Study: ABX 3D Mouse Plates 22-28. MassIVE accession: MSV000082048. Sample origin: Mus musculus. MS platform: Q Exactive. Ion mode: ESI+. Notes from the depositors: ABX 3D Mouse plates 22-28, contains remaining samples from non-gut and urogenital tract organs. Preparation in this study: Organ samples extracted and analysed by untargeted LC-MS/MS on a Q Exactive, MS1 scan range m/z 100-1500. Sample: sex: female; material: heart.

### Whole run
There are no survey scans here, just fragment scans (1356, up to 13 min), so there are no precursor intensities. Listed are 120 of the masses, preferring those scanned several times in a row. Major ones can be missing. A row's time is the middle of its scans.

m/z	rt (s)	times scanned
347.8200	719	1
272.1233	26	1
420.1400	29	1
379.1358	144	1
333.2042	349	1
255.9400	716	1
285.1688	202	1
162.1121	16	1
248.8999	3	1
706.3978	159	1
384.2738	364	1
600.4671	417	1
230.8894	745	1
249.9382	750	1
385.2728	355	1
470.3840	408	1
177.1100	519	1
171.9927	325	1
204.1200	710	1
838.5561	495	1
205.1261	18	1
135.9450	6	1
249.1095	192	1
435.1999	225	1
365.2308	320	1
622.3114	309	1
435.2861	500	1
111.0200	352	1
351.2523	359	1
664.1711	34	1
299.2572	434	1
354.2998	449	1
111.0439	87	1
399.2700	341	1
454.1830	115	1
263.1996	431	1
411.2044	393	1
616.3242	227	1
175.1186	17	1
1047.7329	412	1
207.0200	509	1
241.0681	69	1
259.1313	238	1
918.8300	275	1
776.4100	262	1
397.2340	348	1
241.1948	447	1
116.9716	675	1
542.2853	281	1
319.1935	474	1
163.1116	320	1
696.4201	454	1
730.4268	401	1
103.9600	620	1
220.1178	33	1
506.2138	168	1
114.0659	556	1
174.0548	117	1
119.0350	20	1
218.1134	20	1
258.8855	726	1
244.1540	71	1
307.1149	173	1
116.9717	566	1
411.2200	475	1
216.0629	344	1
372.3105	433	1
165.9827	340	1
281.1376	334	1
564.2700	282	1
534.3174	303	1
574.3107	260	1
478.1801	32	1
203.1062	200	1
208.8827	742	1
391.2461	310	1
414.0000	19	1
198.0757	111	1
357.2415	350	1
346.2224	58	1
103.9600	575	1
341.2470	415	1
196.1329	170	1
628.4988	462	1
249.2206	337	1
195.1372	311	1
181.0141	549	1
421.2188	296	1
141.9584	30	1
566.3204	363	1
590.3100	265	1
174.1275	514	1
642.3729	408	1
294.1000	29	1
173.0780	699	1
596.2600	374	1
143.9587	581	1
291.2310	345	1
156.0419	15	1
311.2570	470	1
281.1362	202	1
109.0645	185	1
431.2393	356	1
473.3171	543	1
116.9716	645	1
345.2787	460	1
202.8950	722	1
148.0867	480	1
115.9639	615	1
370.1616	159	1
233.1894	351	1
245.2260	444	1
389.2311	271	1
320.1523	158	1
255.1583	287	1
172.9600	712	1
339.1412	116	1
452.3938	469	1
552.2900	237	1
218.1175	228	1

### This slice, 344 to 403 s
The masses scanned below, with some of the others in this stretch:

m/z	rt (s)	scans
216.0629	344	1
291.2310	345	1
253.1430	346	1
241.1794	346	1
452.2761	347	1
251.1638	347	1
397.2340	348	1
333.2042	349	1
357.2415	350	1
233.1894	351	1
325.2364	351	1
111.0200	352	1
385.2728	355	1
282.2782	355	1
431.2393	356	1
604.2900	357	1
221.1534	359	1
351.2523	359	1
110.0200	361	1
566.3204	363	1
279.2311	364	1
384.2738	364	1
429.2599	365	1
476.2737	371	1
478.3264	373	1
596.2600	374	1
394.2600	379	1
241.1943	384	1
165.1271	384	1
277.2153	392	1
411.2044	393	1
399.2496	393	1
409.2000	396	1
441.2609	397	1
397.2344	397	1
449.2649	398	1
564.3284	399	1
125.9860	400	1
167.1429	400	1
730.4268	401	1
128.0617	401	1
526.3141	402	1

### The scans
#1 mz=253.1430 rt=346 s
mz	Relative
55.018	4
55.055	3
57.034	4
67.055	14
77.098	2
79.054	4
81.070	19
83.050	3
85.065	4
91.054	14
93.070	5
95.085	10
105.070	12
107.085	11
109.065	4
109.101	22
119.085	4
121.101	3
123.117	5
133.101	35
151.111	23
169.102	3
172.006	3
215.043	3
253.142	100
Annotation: Ion formula C14H21O4+; adduct and structure open.
Assigned peaks:
- 55.018 C3H3O+
- 55.055 C4H7+
- 57.034 C3H5O+
- 67.055 C5H7+
- 79.054 C6H7+
- 81.070 C6H9+
- 83.050 C5H7O+
- 85.065 C5H9O+
- 91.054 C7H7+
- 93.070 C7H9+
- 95.085 C7H11+
- 105.070 C8H9+
- 107.085 C8H11+
- 109.065 C7H9O+
- 109.101 C8H13+
- 119.085 C9H11+
- 121.101 C9H13+
- 123.117 C9H15+
- 133.101 C10H13+
- 151.111 C10H15O+
- 169.102 C13H13+
- 253.142 precursor

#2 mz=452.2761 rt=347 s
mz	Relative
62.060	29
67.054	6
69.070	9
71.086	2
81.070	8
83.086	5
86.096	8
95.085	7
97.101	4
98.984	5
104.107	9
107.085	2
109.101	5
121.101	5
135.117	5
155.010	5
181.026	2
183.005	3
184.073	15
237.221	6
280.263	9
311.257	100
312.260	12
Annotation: Ion formula C21H43NO7P+; adduct and structure open. Class: Glycerophospholipids.
Assigned peaks:
- 62.060 C2H8NO+
- 67.054 C5H7+
- 69.070 C5H9+
- 81.070 C6H9+
- 83.086 C6H11+
- 86.096 C5H12N+
- 95.085 C7H11+
- 97.101 C7H13+
- 98.984 H4O4P+
- 104.107 C5H14NO+
- 109.101 C8H13+
- 121.101 C9H13+
- 135.117 C10H15+
- 155.010 C3H8O5P+
- 184.073 C5H15NO4P+
- 237.221 C16H29O+
- 280.263 C18H34NO+
- 311.257 C19H35O3+

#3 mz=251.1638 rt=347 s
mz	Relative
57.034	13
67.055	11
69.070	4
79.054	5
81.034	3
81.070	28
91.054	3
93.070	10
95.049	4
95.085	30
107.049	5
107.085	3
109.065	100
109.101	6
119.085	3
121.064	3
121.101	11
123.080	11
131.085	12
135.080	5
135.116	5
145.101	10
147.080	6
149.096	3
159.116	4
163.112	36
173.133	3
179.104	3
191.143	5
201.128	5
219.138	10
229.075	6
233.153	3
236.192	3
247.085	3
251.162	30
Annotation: Ion formula C15H23O3+; adduct and structure open.
Assigned peaks:
- 57.034 C3H5O+
- 67.055 C5H7+
- 79.054 C6H7+
- 81.070 C6H9+
- 93.070 C7H9+
- 95.085 C7H11+
- 107.049 C7H7O+
- 109.065 C7H9O+
- 109.101 C8H13+
- 121.101 C9H13+
- 123.080 C8H11O+
- 131.085 C10H11+
- 135.080 C9H11O+
- 135.116 C10H15+
- 145.101 C11H13+
- 147.080 C10H11O+
- 163.112 C11H15O+
- 191.143 C13H19O+
- 201.128 C14H17O+
- 219.138 C14H19O2+
- 251.162 precursor

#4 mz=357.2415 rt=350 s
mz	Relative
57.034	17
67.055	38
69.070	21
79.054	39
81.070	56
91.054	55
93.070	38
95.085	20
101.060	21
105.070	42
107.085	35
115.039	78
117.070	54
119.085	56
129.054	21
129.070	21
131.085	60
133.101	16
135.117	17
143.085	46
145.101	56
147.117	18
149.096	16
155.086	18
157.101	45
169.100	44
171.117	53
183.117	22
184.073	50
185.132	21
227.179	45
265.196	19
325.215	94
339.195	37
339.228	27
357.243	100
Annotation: Level 4: C23H33O3+.
Assigned peaks:
- 57.034 C3H5O+
- 67.055 C5H7+
- 69.070 C5H9+
- 79.054 C6H7+
- 81.070 C6H9+
- 91.054 C7H7+
- 93.070 C7H9+
- 95.085 C7H11+
- 101.060 C5H9O2+
- 105.070 C8H9+
- 107.085 C8H11+
- 115.039 C5H7O3+
- 117.070 C9H9+
- 119.085 C9H11+
- 129.054 C6H9O3+
- 129.070 C10H9+
- 131.085 C10H11+
- 133.101 C10H13+
- 135.117 C10H15+
- 143.085 C11H11+
- 145.101 C11H13+
- 147.117 C11H15+
- 149.096 C10H13O+
- 155.086 C12H11+
- 157.101 C12H13+
- 169.100 C13H13+
- 171.117 C13H15+
- 183.117 C14H15+
- 185.132 C14H17+
- 227.179 C17H23+
- 265.196 C20H25+
- 325.215 C22H29O2+
- 357.243 precursor

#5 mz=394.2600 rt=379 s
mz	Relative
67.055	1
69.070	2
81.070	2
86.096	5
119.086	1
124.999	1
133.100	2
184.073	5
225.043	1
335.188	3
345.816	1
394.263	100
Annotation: Mass differences fit C3H9N to 335.188. By mass alone: 119.086 C9H11+, 86.096 C5H12N+, 81.070 C6H9+, 69.070 C5H9+, 67.055 C5H7+.

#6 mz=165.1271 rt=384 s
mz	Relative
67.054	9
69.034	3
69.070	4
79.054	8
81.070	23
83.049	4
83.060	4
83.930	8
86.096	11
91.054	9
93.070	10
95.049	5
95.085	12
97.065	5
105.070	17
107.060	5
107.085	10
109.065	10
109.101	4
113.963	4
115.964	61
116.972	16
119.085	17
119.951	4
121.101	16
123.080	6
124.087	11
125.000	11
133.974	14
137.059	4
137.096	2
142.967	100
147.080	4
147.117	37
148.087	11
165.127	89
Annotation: Mass differences fit H2O to 147.117, C2H6O to 119.085. By mass alone: 147.117 C11H15+, 124.087 C6H10N3+, 123.080 C8H11O+, 121.101 C9H13+, 119.085 C9H11+, 109.065 C7H9O+, 107.085 C8H11+, 107.060 C6H7N2+, 105.070 C8H9+, 95.085 C7H11+, 93.070 C7H9+, 91.054 C7H7+, 81.070 C6H9+, 79.054 C6H7+, 67.054 C5H7+.

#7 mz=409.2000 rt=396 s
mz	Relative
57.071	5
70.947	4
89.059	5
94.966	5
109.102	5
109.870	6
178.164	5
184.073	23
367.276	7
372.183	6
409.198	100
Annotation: Tentative formulas, best first: C25H29O5+ 0.14. By mass alone: 89.059 C4H9O2+.

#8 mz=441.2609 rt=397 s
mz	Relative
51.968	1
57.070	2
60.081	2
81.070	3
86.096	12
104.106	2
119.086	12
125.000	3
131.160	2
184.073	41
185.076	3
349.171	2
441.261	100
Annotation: By mass alone: 119.086 C9H11+, 86.096 C5H12N+, 81.070 C6H9+, 57.070 C4H9+.

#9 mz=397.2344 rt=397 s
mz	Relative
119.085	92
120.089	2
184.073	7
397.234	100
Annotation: Best ion formula, uncertain: C23H34NaO4+. This ion alone may not settle the call.
Assigned peaks:
- 119.085 C9H11+
- 397.234 precursor

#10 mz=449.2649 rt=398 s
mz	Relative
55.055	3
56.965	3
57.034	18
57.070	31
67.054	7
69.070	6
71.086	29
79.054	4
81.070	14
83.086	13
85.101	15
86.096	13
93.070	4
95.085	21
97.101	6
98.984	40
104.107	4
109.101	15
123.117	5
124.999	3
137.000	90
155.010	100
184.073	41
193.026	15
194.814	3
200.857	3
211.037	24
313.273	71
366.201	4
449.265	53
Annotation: By mass alone: 109.101 C8H13+, 97.101 C7H13+, 95.085 C7H11+, 86.096 C5H12N+, 85.101 C6H13+, 83.086 C6H11+, 81.070 C6H9+, 71.086 C5H11+, 69.070 C5H9+, 67.054 C5H7+, 57.070 C4H9+, 57.034 C3H5O+.

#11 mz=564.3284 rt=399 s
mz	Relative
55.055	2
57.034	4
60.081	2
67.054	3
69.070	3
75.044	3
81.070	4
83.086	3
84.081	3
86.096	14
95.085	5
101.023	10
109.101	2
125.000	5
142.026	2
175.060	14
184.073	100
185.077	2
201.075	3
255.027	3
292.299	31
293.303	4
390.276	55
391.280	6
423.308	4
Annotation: C27H51NO9P+; most likely C27H50NO9P as [M+H]+. No structure assigned. Class: Glycerophospholipids. A better scan would help confirm this.
Assigned peaks:
- 86.096 C5H12N+
- 95.085 C7H11+
- 101.023 C4H5O3+
- 125.000 C2H6O4P+
- 175.060 C7H11O5+
- 184.073 C5H15NO4P+
- 292.299 C20H38N+
- 390.276 C20H41NO4P+

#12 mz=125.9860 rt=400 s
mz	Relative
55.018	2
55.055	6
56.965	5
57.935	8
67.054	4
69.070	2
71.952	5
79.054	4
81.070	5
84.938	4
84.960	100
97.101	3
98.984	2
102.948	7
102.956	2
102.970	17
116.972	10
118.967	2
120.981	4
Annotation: Likely inorganic or metal-containing ion.

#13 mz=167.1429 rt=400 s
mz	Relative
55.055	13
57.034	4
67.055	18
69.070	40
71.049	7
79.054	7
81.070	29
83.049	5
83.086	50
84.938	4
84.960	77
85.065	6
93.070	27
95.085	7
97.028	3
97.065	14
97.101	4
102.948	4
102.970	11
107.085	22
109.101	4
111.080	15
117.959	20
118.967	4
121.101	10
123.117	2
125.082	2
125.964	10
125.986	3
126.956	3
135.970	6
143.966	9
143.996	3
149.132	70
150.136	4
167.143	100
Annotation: Ion formula C11H19O+; adduct and structure open.
Assigned peaks:
- 55.055 C4H7+
- 57.034 C3H5O+
- 67.055 C5H7+
- 69.070 C5H9+
- 71.049 C4H7O+
- 79.054 C6H7+
- 81.070 C6H9+
- 83.049 C5H7O+
- 83.086 C6H11+
- 85.065 C5H9O+
- 93.070 C7H9+
- 95.085 C7H11+
- 97.065 C6H9O+
- 97.101 C7H13+
- 107.085 C8H11+
- 109.101 C8H13+
- 111.080 C7H11O+
- 121.101 C9H13+
- 149.132 C11H17+
- 167.143 precursor

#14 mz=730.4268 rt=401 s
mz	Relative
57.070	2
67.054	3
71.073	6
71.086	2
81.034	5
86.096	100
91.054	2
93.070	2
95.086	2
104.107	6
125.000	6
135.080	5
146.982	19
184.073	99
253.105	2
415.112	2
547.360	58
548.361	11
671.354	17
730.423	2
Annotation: Best ion formula, uncertain: C35H66NNaO11P+. Class: Glycerophospholipids.
Assigned peaks:
- 81.034 C5H5O+
- 86.096 C5H12N+
- 104.107 C5H14NO+
- 135.080 C9H11O+
- 146.982 C2H5NaO4P+
- 671.354 C32H57NaO11P+
- 730.423 precursor

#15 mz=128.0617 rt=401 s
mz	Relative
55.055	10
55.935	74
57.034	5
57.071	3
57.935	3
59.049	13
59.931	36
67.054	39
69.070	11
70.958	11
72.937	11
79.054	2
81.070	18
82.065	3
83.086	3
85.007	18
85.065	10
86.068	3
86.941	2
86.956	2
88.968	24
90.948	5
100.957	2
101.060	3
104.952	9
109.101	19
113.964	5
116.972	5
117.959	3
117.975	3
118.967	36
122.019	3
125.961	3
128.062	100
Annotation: Likely inorganic or metal-containing ion. A better scan would help confirm this.

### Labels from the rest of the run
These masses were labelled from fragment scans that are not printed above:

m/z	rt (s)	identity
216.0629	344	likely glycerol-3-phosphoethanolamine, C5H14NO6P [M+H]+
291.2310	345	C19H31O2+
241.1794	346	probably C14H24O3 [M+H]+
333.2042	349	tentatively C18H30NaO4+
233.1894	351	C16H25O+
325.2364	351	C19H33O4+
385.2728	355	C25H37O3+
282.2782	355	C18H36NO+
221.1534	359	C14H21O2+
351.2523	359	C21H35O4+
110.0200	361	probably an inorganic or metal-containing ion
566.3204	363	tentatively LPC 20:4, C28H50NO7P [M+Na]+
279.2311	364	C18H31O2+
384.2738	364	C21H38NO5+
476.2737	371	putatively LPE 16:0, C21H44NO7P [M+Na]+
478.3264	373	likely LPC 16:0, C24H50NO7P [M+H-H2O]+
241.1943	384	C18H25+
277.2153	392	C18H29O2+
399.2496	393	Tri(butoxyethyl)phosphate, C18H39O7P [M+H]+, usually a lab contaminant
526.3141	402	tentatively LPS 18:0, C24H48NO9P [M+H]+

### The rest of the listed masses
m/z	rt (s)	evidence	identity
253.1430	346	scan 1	C14H21O4+
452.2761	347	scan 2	C21H43NO7P+
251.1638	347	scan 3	C15H23O3+
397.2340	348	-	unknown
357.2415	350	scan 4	C23H33O3+
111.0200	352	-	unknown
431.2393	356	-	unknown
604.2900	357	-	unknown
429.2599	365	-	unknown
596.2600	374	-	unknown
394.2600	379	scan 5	unknown
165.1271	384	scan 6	unknown
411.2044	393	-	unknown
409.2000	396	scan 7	unknown
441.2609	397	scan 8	unknown
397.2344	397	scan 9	tentatively C23H34NaO4+
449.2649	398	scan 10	unknown
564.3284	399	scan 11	probably C27H50NO9P [M+H]+
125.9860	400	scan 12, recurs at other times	probably an inorganic or metal-containing ion (perhaps background, or a peak's tail)
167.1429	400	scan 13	C11H19O+
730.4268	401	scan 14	tentatively C35H66NNaO11P+
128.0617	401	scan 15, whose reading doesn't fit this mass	unknown